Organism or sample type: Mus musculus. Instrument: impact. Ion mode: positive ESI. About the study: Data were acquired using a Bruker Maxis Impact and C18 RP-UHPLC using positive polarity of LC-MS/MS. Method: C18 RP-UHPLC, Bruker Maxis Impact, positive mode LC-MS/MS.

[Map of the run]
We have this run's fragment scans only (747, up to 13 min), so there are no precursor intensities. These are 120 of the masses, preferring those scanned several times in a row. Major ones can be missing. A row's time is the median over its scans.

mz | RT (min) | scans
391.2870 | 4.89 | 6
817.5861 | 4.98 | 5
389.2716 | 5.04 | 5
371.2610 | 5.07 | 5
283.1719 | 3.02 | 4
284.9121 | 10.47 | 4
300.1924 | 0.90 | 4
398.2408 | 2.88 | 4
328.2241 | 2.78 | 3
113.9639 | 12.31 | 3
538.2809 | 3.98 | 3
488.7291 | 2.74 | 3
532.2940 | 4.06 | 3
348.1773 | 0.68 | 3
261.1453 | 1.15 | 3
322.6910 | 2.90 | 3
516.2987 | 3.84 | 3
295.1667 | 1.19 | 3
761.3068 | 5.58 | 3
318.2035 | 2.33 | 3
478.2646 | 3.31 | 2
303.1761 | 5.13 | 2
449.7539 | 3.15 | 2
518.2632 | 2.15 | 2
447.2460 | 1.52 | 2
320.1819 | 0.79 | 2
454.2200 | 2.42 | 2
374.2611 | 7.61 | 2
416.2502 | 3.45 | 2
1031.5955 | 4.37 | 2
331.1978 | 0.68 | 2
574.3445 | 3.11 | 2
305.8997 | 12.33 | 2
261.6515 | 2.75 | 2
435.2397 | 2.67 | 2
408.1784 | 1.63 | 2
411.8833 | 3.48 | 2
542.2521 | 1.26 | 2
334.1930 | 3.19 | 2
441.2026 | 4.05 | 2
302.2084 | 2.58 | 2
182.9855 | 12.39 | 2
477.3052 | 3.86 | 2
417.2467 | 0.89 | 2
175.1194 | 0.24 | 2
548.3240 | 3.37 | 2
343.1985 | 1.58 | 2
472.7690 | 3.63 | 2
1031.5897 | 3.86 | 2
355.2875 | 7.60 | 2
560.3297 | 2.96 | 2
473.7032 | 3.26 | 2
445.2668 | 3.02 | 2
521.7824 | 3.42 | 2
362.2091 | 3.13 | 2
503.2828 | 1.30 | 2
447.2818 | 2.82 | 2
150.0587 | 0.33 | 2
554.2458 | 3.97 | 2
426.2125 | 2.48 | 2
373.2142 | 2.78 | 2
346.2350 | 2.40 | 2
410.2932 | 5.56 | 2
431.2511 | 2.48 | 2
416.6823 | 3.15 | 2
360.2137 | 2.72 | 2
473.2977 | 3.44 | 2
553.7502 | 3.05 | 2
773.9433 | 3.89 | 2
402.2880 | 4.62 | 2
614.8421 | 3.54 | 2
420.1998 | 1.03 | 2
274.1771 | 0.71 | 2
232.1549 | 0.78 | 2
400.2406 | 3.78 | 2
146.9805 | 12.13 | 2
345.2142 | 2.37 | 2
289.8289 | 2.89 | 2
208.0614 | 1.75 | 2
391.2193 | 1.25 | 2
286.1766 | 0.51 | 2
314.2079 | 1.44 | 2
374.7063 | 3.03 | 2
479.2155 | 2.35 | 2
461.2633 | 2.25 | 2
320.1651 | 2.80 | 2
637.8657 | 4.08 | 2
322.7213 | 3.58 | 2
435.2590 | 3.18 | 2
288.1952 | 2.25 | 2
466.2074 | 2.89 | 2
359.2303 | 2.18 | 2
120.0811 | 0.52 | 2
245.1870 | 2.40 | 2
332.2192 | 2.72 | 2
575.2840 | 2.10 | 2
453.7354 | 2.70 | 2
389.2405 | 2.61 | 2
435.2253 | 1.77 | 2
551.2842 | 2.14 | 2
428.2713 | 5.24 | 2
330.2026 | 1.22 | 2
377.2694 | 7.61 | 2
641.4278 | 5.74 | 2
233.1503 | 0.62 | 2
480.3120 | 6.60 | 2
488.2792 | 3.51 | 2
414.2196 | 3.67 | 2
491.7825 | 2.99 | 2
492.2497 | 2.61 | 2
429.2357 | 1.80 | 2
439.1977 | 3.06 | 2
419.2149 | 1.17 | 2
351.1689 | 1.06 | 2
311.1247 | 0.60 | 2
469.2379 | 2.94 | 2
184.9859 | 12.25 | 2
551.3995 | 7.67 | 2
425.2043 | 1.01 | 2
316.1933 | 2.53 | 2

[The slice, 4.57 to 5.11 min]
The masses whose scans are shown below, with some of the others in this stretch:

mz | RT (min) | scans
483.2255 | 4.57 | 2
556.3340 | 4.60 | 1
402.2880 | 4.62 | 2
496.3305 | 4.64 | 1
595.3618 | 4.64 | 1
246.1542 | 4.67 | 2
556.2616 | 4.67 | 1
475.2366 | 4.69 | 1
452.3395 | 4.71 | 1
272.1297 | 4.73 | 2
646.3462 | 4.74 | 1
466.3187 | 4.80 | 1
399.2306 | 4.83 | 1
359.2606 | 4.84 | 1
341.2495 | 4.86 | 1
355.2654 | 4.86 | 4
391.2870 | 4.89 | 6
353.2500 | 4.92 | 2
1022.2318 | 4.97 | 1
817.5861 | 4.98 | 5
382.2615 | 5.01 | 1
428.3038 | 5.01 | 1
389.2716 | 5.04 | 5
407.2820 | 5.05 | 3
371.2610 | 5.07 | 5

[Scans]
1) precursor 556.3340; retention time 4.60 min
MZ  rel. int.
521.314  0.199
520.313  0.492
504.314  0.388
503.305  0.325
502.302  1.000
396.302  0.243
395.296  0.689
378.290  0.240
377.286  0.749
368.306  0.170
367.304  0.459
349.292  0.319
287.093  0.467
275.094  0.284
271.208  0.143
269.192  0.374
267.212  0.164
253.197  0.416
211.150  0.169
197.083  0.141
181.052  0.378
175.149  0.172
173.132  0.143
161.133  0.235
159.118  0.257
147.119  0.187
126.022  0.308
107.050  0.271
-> C29H50NO7S+; most likely C29H49NO7S as [M+H]+. No structure assigned. Confidence 0.83. Likely class: Steroids and steroid derivatives.
Peak formulas, by exact mass: 520.313 = C29H46NO5S+ (loss of 2 H2O); 502.302 = C29H44NO4S+ (loss of 3 H2O); 395.296 = C27H39O2+; 377.286 = C27H37O+; 287.093 = C16H15O5+; 275.094 = C15H15O5+; 271.208 = C19H27O+; 269.192 = C19H25O+; 267.212 = C20H27+; 253.197 = C19H25+; 211.150 = C16H19+; 197.083 = C10H13O4+; 181.052 = C9H9O4+; 175.149 = C13H19+; 173.132 = C13H17+; 161.133 = C12H17+; 159.118 = C12H15+; 126.022 = C2H8NO3S+; 107.050 = C7H7O+
Ranked candidates for C29H49NO7S [M+H]+: CC(=CCCC(C)C1CCC2C3C(O)C(O)C4CC(O)CCC4(C)C3CCC12C)C(=O)NCCS(=O)(=O)O (in silico), p=0.07; CC(CCCC(C)C1CCC2C3C(=O)CC4CC(O)CCC4(C)C3CC(O)C12C)C(=O)NCCS(=O)(=O)O (in silico), p=0.03; other, p=0.90

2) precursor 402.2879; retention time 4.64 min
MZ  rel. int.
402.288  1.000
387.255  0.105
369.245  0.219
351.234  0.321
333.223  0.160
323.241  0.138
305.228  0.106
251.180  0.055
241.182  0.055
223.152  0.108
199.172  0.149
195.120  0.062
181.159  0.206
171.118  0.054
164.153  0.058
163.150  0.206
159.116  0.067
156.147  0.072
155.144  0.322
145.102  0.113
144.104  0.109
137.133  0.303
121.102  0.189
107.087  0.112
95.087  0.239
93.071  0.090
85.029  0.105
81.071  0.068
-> C21H40NO6+; most likely C21H39NO6 as [M+H]+. No structure assigned. Confidence 0.72.
Peak formulas, by exact mass: 402.288 = precursor; 241.182 = C14H25O3+; 199.172 = C12H23O2+; 181.159 = C12H21O+; 171.118 = C13H15+; 163.150 = C12H19+; 155.144 = C10H19O+; 145.102 = C11H13+; 144.104 = C7H14NO2+; 137.133 = C10H17+; 121.102 = C9H13+; 107.087 = C8H11+; 95.087 = C7H11+; 93.071 = C7H9+; 85.029 = C4H5O2+; 81.071 = C6H9+

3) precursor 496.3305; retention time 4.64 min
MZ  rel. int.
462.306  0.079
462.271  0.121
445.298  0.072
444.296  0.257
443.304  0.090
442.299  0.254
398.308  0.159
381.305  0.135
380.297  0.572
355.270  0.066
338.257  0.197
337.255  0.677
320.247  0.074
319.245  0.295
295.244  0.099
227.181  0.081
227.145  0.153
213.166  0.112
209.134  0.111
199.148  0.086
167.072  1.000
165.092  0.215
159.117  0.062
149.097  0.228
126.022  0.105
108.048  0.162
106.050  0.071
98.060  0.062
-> Tentatively Ser-CA, CC(CCC(=O)NC(CO)C(=O)O)C1CCC2C3C(O)CC4CC(O)CCC4(C)C3CC(O)C12C or a related isomer (C27H45NO7, [M+H]+). Confidence 0.65.
Peak formulas, by exact mass: 444.296 = C23H42NO7+ (loss of C4H4); 442.299 = C27H40NO4+ (loss of 3 H2O); 398.308 = C26H40NO2+; 380.297 = C26H38NO+; 337.255 = C24H33O+; 319.245 = C24H31+; 227.181 = C17H23+; 227.145 = C16H19O+; 213.166 = C16H21+; 209.134 = C16H17+; 199.148 = C15H19+; 167.072 = C9H11O3+; 165.092 = C10H13O2+; 159.117 = C12H15+; 149.097 = C10H13O+; 106.050 = C3H8NO3+; 98.060 = C5H8NO+

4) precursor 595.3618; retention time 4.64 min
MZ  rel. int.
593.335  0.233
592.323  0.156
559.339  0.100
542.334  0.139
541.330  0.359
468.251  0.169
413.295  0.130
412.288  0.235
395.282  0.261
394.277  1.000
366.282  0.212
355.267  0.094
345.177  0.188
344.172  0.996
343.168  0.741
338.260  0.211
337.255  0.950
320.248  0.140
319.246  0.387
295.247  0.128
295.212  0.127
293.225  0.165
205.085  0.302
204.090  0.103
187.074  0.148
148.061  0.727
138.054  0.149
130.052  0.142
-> C31H51N2O9+; most likely C31H50N2O9 as [M+H]+. No structure assigned. Confidence 0.94. Likely class: Steroids and steroid derivatives.
Peak formulas, by exact mass: 559.339 = C31H47N2O7+ (loss of 2 H2O); 541.330 = C31H45N2O6+ (loss of 3 H2O); 412.288 = C26H38NO3+; 366.282 = C25H36NO+; 355.267 = C24H35O2+; 344.172 = C16H26NO7+; 337.255 = C24H33O+; 319.246 = C24H31+; 295.212 = C14H31O6+; 293.225 = C17H29N2O2+; 205.085 = C7H13N2O5+; 204.090 = C8H14NO5+; 148.061 = C5H10NO4+; 130.052 = C5H8NO3+
Ranked candidates for C31H50N2O9 [M+H]+: CC(CCC(=O)NCC(=O)NC(CCC(=O)O)C(=O)O)C1CCC2C3C(O)CC4CC(O)CCC4(C)C3CC(O)C12C (in silico), p=0.21; other, p=0.79

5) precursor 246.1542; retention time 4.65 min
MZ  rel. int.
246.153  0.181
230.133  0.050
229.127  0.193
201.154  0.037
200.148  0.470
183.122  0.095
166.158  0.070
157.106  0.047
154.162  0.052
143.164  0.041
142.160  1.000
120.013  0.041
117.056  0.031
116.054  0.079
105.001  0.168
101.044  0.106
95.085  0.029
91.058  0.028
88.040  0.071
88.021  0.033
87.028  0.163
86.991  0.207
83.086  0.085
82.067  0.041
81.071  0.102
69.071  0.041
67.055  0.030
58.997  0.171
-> Composition C12H24NO2S+; not identified further. Confidence 1.00. Likely class: Carboxylic acids and derivatives.
Peak formulas, by exact mass: 246.153 = precursor; 229.127 = C12H21O2S+ (loss of NH3); 200.148 = C11H22NS+ (loss of CH2O2); 183.122 = C11H19S+ (loss of CH5NO2); 157.106 = C9H17S+ (loss of C3H7NO2); 142.160 = C9H20N+; 120.013 = C3H6NO2S+; 116.054 = C5H10NS+; 105.001 = C3H5O2S+; 88.040 = C3H6NO2+; 87.028 = C4H7S+; 86.991 = C3H3OS+; 83.086 = C6H11+; 82.067 = C5H8N+; 81.071 = C6H9+; 69.071 = C5H9+

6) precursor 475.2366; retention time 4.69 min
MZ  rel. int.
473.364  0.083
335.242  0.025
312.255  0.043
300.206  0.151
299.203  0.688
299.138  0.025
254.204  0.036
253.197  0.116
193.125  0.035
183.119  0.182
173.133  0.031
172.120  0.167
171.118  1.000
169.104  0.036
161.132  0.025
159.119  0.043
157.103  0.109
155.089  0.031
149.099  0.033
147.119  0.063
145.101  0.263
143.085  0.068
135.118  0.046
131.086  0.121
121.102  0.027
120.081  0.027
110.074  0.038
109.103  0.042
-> C26H35O8+; most likely C26H34O8 as [M+H]+. No structure assigned. Confidence 0.90.
Peak formulas, by exact mass: 299.203 = C20H27O2+; 253.197 = C19H25+; 183.119 = C14H15+; 171.118 = C13H15+; 159.119 = C12H15+; 157.103 = C12H13+; 145.101 = C11H13+; 135.118 = C10H15+; 131.086 = C10H11+

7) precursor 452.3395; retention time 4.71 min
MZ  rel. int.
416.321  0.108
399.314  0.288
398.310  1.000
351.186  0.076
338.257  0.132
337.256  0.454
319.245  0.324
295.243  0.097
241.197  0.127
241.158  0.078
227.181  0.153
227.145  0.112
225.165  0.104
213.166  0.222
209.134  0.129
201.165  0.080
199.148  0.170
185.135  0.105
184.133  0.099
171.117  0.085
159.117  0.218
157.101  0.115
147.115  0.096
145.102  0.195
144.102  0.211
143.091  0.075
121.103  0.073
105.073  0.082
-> C26H46NO5+; most likely C26H45NO5 as [M+H]+. No structure assigned. Confidence 0.96. Likely class: Steroids and steroid derivatives.
Peak formulas, by exact mass: 416.321 = C26H42NO3+ (loss of 2 H2O); 398.310 = C26H40NO2+ (loss of 3 H2O); 337.256 = C24H33O+; 319.245 = C24H31+; 241.197 = C18H25+; 227.181 = C17H23+; 227.145 = C16H19O+; 225.165 = C17H21+; 213.166 = C16H21+; 209.134 = C16H17+; 201.165 = C15H21+; 199.148 = C15H19+; 185.135 = C14H17+; 184.133 = C10H18NO2+; 159.117 = C12H15+; 145.102 = C11H13+; 144.102 = C7H14NO2+; 121.103 = C9H13+

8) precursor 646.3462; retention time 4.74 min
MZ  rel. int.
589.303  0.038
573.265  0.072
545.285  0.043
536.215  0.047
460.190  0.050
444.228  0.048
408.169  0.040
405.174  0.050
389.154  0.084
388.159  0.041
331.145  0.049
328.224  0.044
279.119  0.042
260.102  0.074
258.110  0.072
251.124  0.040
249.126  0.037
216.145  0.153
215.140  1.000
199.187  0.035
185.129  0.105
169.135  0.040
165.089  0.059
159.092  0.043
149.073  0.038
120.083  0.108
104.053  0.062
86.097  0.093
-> Tentative composition C27H48N7O11+. The call may need more than this one scan. Confidence 0.60.
Peak formulas, by exact mass: 545.285 = C24H41N4O10+; 444.228 = C21H34NO9+; 405.174 = C14H25N6O8+; 389.154 = C11H25N4O11+; 331.145 = C21H19N2O2+; 260.102 = C8H14N5O5+; 215.140 = C10H19N2O3+; 185.129 = C9H17N2O2+; 169.135 = C9H17N2O+; 159.092 = C10H11N2+; 86.097 = C5H12N+

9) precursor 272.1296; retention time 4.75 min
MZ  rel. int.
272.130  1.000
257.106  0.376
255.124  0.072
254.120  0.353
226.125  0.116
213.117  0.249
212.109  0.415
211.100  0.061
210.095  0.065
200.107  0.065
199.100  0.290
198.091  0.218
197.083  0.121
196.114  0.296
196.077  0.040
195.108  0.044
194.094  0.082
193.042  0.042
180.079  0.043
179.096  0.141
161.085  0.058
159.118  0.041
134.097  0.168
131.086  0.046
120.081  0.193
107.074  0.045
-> C16H18NO3+; most likely C16H17NO3 as [M+H]+. No structure assigned. Confidence 0.86.
Peak formulas, by exact mass: 272.130 = precursor; 254.120 = C16H16NO2+ (loss of H2O); 226.125 = C15H16NO+ (loss of CH2O2); 212.109 = C14H14NO+ (loss of C2H4O2); 200.107 = C13H14NO+ (loss of C3H4O2); 196.114 = C14H14N+ (loss of C2H4O3); 196.077 = C13H10NO+ (loss of C3H8O2); 159.118 = C12H15+; 134.097 = C9H12N+; 131.086 = C10H11+

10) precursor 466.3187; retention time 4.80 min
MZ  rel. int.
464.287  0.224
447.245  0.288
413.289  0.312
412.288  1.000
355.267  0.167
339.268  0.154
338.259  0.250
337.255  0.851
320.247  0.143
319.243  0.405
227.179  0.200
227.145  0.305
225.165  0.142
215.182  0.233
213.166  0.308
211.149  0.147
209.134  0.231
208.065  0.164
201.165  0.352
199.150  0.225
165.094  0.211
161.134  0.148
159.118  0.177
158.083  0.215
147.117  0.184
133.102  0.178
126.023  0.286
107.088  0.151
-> Tentative: glycocholic acid (C26H43NO6, [M+H]+), C(CC(C)C1CCC2C3C(O)CC4CC(O)CCC4(C)C3CC(O)C12C)C(=O)NCC(=O)O, or a close isomer. Ambiguous: glycohyocholic acid (CC(CCC(=O)NCC(=O)O)C1CCC2C3C(O)C(O)C4CC(O)CCC4(C)C3CCC12C) fits too. Belongs to Lipids and lipid-like molecules / Steroids and steroid derivatives.
Peak formulas, by exact mass: 412.288 = C26H38NO3+ (loss of 3 H2O); 355.267 = C24H35O2+; 337.255 = C24H33O+; 319.243 = C24H31+; 227.145 = C16H19O+; 225.165 = C17H21+; 215.182 = C16H23+; 213.166 = C16H21+; 211.149 = C16H19+; 209.134 = C16H17+; 201.165 = C15H21+; 199.150 = C15H19+; 161.134 = C12H17+; 159.118 = C12H15+; 158.083 = C7H12NO3+; 133.102 = C10H13+

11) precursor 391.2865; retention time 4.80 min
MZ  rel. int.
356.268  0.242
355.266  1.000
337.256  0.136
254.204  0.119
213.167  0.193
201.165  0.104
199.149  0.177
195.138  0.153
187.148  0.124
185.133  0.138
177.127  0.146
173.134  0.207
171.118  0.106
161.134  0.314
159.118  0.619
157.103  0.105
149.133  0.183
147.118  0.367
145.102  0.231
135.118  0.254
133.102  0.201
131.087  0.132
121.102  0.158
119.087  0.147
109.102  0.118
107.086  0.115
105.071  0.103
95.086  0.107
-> C24H39O4+; most likely C24H38O4 as [M+H]+. No structure assigned. Confidence 0.81. Likely class: Steroids and steroid derivatives.
Peak formulas, by exact mass: 355.266 = C24H35O2+ (loss of 2 H2O); 337.256 = C24H33O+ (loss of 3 H2O); 213.167 = C16H21+; 201.165 = C15H21+; 199.149 = C15H19+; 195.138 = C12H19O2+; 187.148 = C14H19+; 185.133 = C14H17+; 173.134 = C13H17+; 171.118 = C13H15+; 161.134 = C12H17+; 159.118 = C12H15+; 157.103 = C12H13+; 149.133 = C11H17+; 145.102 = C11H13+; 135.118 = C10H15+; 133.102 = C10H13+; 131.087 = C10H11+; 121.102 = C9H13+; 119.087 = C9H11+; 109.102 = C8H13+; 107.086 = C8H11+; 105.071 = C8H9+; 95.086 = C7H11+
Ranked candidates: CC(CCC(=O)O)C1CCC2C3CC(=O)C4CC(O)CCC4(C)C3CCC12C as [M+H]+, p=0.16; 3beta,7beta-Dihydroxychol-5-en-24-oic Acid, CC(CCC(=O)O)C1CCC2C3C(O)C=C4CC(O)CCC4(C)C3CCC12C as [M+H]+, p=0.06; Muricholic acid, CC(CCC(=O)O)C1CCC2C3C(O)C(O)C4CC(O)CCC4(C)C3CCC12C as [M+H-H2O]+, p=0.04; 12alpha-hydroxy-3-oxo-5beta-cholan-24-oate, CC(CCC(=O)O)C1CCC2C3CCC4CC(=O)CCC4(C)C3CC(O)C12C as [M+H]+, p=0.04; other, p=0.70

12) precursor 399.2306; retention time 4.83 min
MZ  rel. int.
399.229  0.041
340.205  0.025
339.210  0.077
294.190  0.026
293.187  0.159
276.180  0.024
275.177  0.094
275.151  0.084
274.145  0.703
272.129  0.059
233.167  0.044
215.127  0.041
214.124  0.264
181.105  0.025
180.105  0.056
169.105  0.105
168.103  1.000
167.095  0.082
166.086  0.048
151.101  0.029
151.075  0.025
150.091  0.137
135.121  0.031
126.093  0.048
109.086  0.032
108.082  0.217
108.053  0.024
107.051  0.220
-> C23H31N2O4+; most likely C23H30N2O4 as [M+H]+. No structure assigned. Confidence 0.95.
Peak formulas, by exact mass: 399.229 = precursor; 339.210 = C21H27N2O2+ (loss of C2H4O2); 293.187 = C16H25N2O3+; 275.177 = C16H23N2O2+; 274.145 = C16H20NO3+; 272.129 = C16H18NO3+; 233.167 = C14H21N2O+; 214.124 = C14H16NO+; 168.103 = C9H14NO2+; 166.086 = C9H12NO2+; 150.091 = C9H12NO+; 126.093 = C7H12NO+; 108.082 = C7H10N+; 107.051 = C7H7O+

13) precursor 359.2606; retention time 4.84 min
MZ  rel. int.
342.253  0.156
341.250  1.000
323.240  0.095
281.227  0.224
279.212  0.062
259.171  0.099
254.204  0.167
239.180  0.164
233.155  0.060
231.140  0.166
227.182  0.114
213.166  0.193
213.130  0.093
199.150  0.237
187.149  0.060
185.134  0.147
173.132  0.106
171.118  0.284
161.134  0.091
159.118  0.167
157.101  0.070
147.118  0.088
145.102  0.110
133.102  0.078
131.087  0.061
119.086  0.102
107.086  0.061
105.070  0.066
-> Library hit: CC(CC(=O)O)C1CCC2C3C(O)CC4CC(O)CCC4(C)C3CC(O)C12C; C23H38O5; [M+H-2H2O]+.
Peak formulas, by exact mass: 341.250 = C23H33O2+ (loss of H2O); 323.240 = C23H31O+ (loss of 2 H2O); 281.227 = C21H29+ (loss of C2H6O3); 279.212 = C21H27+; 259.171 = C17H23O2+; 239.180 = C18H23+; 233.155 = C15H21O2+; 231.140 = C15H19O2+; 227.182 = C17H23+; 213.166 = C16H21+; 213.130 = C15H17O+; 199.150 = C15H19+; 187.149 = C14H19+; 185.134 = C14H17+; 173.132 = C13H17+; 171.118 = C13H15+; 161.134 = C12H17+; 159.118 = C12H15+; 157.101 = C12H13+; 145.102 = C11H13+; 133.102 = C10H13+; 131.087 = C10H11+; 119.086 = C9H11+; 107.086 = C8H11+; 105.070 = C8H9+

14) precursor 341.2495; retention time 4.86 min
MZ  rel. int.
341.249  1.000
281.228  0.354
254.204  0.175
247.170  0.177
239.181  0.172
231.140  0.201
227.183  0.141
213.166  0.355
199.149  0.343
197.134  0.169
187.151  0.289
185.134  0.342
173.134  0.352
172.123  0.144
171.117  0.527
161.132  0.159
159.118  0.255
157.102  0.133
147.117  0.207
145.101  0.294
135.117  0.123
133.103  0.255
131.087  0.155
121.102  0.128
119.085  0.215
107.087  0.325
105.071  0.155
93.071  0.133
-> Composition C23H33O2+; not identified further. Confidence 0.99. Likely class: Steroids and steroid derivatives.
Peak formulas, by exact mass: 341.249 = precursor; 281.228 = C21H29+ (loss of C2H4O2); 247.170 = C16H23O2+ (loss of C7H10); 239.181 = C18H23+; 231.140 = C15H19O2+; 213.166 = C16H21+; 199.149 = C15H19+; 197.134 = C15H17+; 187.151 = C14H19+; 185.134 = C14H17+; 173.134 = C13H17+; 171.117 = C13H15+; 161.132 = C12H17+; 159.118 = C12H15+; 157.102 = C12H13+; 145.101 = C11H13+; 135.117 = C10H15+; 133.103 = C10H13+; 131.087 = C10H11+; 121.102 = C9H13+; 107.087 = C8H11+; 105.071 = C8H9+; 93.071 = C7H9+

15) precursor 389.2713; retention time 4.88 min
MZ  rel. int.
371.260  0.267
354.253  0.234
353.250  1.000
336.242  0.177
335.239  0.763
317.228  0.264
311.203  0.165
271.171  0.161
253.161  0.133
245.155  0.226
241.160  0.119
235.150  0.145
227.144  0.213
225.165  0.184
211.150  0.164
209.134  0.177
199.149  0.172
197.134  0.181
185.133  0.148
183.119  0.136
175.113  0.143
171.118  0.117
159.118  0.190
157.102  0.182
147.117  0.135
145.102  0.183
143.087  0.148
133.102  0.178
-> [M+H-H2O]+ of C24H38O5, probably 7-Ketodeoxycholic acid, CC(CCC(=O)O)C1CCC2C3C(=O)CC4CC(O)CCC4(C)C3CC(O)C12C. Confidence 0.74. Likely class: Steroids and steroid derivatives.
Peak formulas, by exact mass: 371.260 = C24H35O3+ (loss of H2O); 353.250 = C24H33O2+ (loss of 2 H2O); 335.239 = C24H31O+ (loss of 3 H2O); 317.228 = C24H29+; 311.203 = C21H27O2+; 271.171 = C18H23O2+; 245.155 = C16H21O2+; 241.160 = C17H21O+; 227.144 = C16H19O+; 225.165 = C17H21+; 211.150 = C16H19+; 209.134 = C16H17+; 199.149 = C15H19+; 197.134 = C15H17+; 185.133 = C14H17+; 183.119 = C14H15+; 171.118 = C13H15+; 159.118 = C12H15+; 157.102 = C12H13+; 145.102 = C11H13+; 143.087 = C11H11+; 133.102 = C10H13+
Ranked candidates: 7-Ketodeoxycholic acid, CC(CCC(=O)O)C1CCC2C3C(=O)CC4CC(O)CCC4(C)C3CC(O)C12C as [M+H-H2O]+, p=0.74; 9(11),(5beta)-Cholenic acid-3alpha-ol-12-one, CC(CCC(=O)O)C1CCC2C3CCC4CC(O)CCC4(C)C3=CC(=O)C12C as [M+H]+, p=0.04; other, p=0.22

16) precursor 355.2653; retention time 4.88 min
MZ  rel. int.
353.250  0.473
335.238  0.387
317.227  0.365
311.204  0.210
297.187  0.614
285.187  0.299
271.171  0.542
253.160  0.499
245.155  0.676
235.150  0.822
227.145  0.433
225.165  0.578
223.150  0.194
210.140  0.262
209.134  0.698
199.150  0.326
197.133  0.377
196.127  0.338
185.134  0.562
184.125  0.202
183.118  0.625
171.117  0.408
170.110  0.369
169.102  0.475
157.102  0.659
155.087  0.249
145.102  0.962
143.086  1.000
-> Comes out with scan 11, and together they fit one molecule, C24H38O4, as [M+H]+ there and [M+H-2H2O]+ here. That would make the ion C24H35O2+.
Peak formulas, by exact mass: 311.204 = C21H27O2+ (loss of C3H8); 297.187 = C20H25O2+ (loss of C4H10); 285.187 = C19H25O2+ (loss of C5H10); 271.171 = C18H23O2+ (loss of C6H12); 253.160 = C18H21O+; 245.155 = C16H21O2+; 227.145 = C16H19O+; 225.165 = C17H21+; 223.150 = C17H19+; 209.134 = C16H17+; 199.150 = C15H19+; 197.133 = C15H17+; 185.134 = C14H17+; 183.118 = C14H15+; 171.117 = C13H15+; 169.102 = C13H13+; 157.102 = C12H13+; 155.087 = C12H11+; 145.102 = C11H13+; 143.086 = C11H11+

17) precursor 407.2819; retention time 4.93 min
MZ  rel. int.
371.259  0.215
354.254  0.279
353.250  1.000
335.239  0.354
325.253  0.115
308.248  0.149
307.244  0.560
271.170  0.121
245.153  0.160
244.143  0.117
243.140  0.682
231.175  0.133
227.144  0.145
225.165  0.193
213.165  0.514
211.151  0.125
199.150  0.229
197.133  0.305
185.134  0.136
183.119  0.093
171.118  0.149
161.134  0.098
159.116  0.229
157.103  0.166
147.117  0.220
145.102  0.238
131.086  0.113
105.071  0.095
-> Elutes with scan 15, and the two masses fit one molecule, C24H38O5, as [M+H-H2O]+ there and [M+H]+ here. Going by this scan only: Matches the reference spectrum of 3-alpha-7-beta-12-keto. Formula C24H38O5, ion [M+H]+, structure C12(C)C(=O)CC3C(C(O)CC4CC(O)CCC43C)C1CCC2C(C)CCC(=O)O. Class: Steroids and steroid derivatives.
Peak formulas, by exact mass: 371.259 = C24H35O3+ (loss of 2 H2O); 353.250 = C24H33O2+ (loss of 3 H2O); 335.239 = C24H31O+; 325.253 = C23H33O+; 307.244 = C23H31+; 231.175 = C16H23O+; 213.165 = C16H21+; 199.150 = C15H19+; 197.133 = C15H17+; 185.134 = C14H17+; 183.119 = C14H15+; 171.118 = C13H15+; 161.134 = C12H17+; 157.103 = C12H13+; 145.102 = C11H13+; 131.086 = C10H11+; 105.071 = C8H9+

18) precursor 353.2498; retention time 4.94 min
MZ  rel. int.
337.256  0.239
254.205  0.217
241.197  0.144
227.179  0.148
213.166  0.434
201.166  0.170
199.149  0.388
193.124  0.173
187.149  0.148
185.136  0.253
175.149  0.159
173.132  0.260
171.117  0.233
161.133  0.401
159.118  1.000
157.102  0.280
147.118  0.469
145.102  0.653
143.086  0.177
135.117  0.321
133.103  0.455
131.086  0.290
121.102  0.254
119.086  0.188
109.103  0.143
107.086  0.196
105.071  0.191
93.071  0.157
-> Composition C24H33O2+; not identified further. A better scan would help confirm this. Confidence 0.98.
Peak formulas, by exact mass: 241.197 = C18H25+; 227.179 = C17H23+; 213.166 = C16H21+; 201.166 = C15H21+; 199.149 = C15H19+; 193.124 = C12H17O2+; 187.149 = C14H19+; 175.149 = C13H19+; 171.117 = C13H15+; 161.133 = C12H17+; 159.118 = C12H15+; 157.102 = C12H13+; 145.102 = C11H13+; 143.086 = C11H11+; 135.117 = C10H15+; 133.103 = C10H13+; 131.086 = C10H11+; 121.102 = C9H13+; 119.086 = C9H11+; 109.103 = C8H13+; 107.086 = C8H11+; 105.071 = C8H9+; 93.071 = C7H9+

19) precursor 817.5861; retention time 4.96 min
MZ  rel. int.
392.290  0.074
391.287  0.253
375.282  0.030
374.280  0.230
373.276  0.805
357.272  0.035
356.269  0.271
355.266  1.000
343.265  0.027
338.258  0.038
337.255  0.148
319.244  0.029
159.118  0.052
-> Composition C48H81O10+; not identified further. Confidence 1.00. Likely class: Steroids and steroid derivatives.
Peak formulas, by exact mass: 391.287 = C24H39O4+; 373.276 = C24H37O3+; 355.266 = C24H35O2+; 337.255 = C24H33O+; 159.118 = C12H15+

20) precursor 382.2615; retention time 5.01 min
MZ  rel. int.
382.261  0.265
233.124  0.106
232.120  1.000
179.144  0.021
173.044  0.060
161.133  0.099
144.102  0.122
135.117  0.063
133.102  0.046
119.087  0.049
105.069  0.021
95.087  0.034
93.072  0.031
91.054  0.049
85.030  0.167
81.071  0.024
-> C21H36NO5+; most likely C21H35NO5 as [M+H]+. No structure assigned. Confidence 0.76. Likely class: Fatty Acyls.
Peak formulas, by exact mass: 382.261 = precursor; 232.120 = C10H18NO5+; 161.133 = C12H17+; 144.102 = C7H14NO2+; 135.117 = C10H15+; 133.102 = C10H13+; 119.087 = C9H11+; 91.054 = C7H7+; 85.030 = C4H5O2+

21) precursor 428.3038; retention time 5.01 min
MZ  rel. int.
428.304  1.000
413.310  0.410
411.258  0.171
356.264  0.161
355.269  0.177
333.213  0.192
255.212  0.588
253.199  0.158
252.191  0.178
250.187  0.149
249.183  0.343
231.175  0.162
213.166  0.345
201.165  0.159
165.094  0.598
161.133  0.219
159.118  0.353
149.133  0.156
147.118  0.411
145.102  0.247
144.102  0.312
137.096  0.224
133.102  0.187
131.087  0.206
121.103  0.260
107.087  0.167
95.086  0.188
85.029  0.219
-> Composition C23H42NO6+; not identified further. Confidence 0.93.
Peak formulas, by exact mass: 428.304 = precursor; 231.175 = C16H23O+; 213.166 = C16H21+; 201.165 = C15H21+; 161.133 = C12H17+; 159.118 = C12H15+; 149.133 = C11H17+; 145.102 = C11H13+; 144.102 = C7H14NO2+; 137.096 = C9H13O+; 133.102 = C10H13+; 131.087 = C10H11+; 121.103 = C9H13+; 107.087 = C8H11+; 95.086 = C7H11+; 85.029 = C4H5O2+

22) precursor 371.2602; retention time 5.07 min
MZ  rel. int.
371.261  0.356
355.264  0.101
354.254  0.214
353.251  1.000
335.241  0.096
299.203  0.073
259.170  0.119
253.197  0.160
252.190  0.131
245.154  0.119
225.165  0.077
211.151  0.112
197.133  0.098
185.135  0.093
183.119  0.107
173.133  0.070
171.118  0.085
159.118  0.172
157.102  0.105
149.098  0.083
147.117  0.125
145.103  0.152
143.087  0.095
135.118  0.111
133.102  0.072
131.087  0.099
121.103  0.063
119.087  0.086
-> Elutes with scan 15, and together they fit one molecule, C24H38O5, as [M+H-H2O]+ there and [M+H-2H2O]+ here. That would make the ion C24H35O3+.
Peak formulas, by exact mass: 371.261 = precursor; 353.251 = C24H33O2+ (loss of H2O); 335.241 = C24H31O+ (loss of 2 H2O); 299.203 = C20H27O2+ (loss of C4H8O); 259.170 = C17H23O2+; 253.197 = C19H25+; 245.154 = C16H21O2+; 225.165 = C17H21+; 211.151 = C16H19+; 197.133 = C15H17+; 185.135 = C14H17+; 183.119 = C14H15+; 173.133 = C13H17+; 171.118 = C13H15+; 159.118 = C12H15+; 157.102 = C12H13+; 149.098 = C10H13O+; 145.103 = C11H13+; 143.087 = C11H11+; 135.118 = C10H15+; 133.102 = C10H13+; 131.087 = C10H11+; 121.103 = C9H13+; 119.087 = C9H11+

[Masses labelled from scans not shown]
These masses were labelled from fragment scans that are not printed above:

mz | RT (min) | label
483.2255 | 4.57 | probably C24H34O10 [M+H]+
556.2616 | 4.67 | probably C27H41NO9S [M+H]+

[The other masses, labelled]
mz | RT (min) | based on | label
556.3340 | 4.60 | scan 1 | probably C29H49NO7S [M+H]+
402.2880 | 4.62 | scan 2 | probably C21H39NO6 [M+H]+
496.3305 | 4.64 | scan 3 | tentatively Ser-CA or an isomer, C27H45NO7 [M+H]+
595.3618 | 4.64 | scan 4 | probably C31H50N2O9 [M+H]+
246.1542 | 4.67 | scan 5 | C12H24NO2S+
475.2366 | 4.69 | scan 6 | probably C26H34O8 [M+H]+
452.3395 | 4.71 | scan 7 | probably C26H45NO5 [M+H]+
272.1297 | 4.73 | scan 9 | probably C16H17NO3 [M+H]+
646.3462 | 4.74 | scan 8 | tentatively C27H48N7O11+
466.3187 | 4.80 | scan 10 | tentatively glycocholic acid or an isomer, C26H43NO6 [M+H]+
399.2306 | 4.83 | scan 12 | probably C23H30N2O4 [M+H]+
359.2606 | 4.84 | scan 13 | putatively CC(CC(=O)O)C1CCC2C3C(O)CC4CC(O)CCC4(C)C3CC(O)C12C, C23H38O5 [M+H-2H2O]+
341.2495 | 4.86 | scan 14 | C23H33O2+
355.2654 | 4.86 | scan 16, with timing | probably [M+H-2H2O]+ of the molecule that gives 391.2870 (C24H38O4)
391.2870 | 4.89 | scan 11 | probably C24H38O4 [M+H]+
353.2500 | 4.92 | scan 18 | probably C24H33O2+
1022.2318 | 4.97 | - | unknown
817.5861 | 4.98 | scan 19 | C48H81O10+
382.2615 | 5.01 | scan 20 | probably C21H35NO5 [M+H]+
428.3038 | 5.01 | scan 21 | C23H42NO6+
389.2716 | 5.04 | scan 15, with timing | likely 7-Ketodeoxycholic acid, C24H38O5 [M+H-H2O]+, though it may just be [M+H-H2O]+ of the molecule that gives 407.2820 (putatively 3-alpha-7-beta-12-keto)
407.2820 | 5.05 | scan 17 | putatively 3-alpha-7-beta-12-keto, C24H38O5 [M+H]+
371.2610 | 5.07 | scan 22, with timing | probably [M+H-2H2O]+ of the molecule that gives 407.2820 (putatively 3-alpha-7-beta-12-keto)

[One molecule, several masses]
- At 4.89 min, 2 masses probably come from one molecule, C24H38O4: 391.2870 [M+H]+ and 355.2654 [M+H-2H2O]+.
- At 5.05 min, 2 masses probably come from one molecule, putatively 3-alpha-7-beta-12-keto (C24H38O5): 407.2820 [M+H]+ and 371.2610 [M+H-2H2O]+.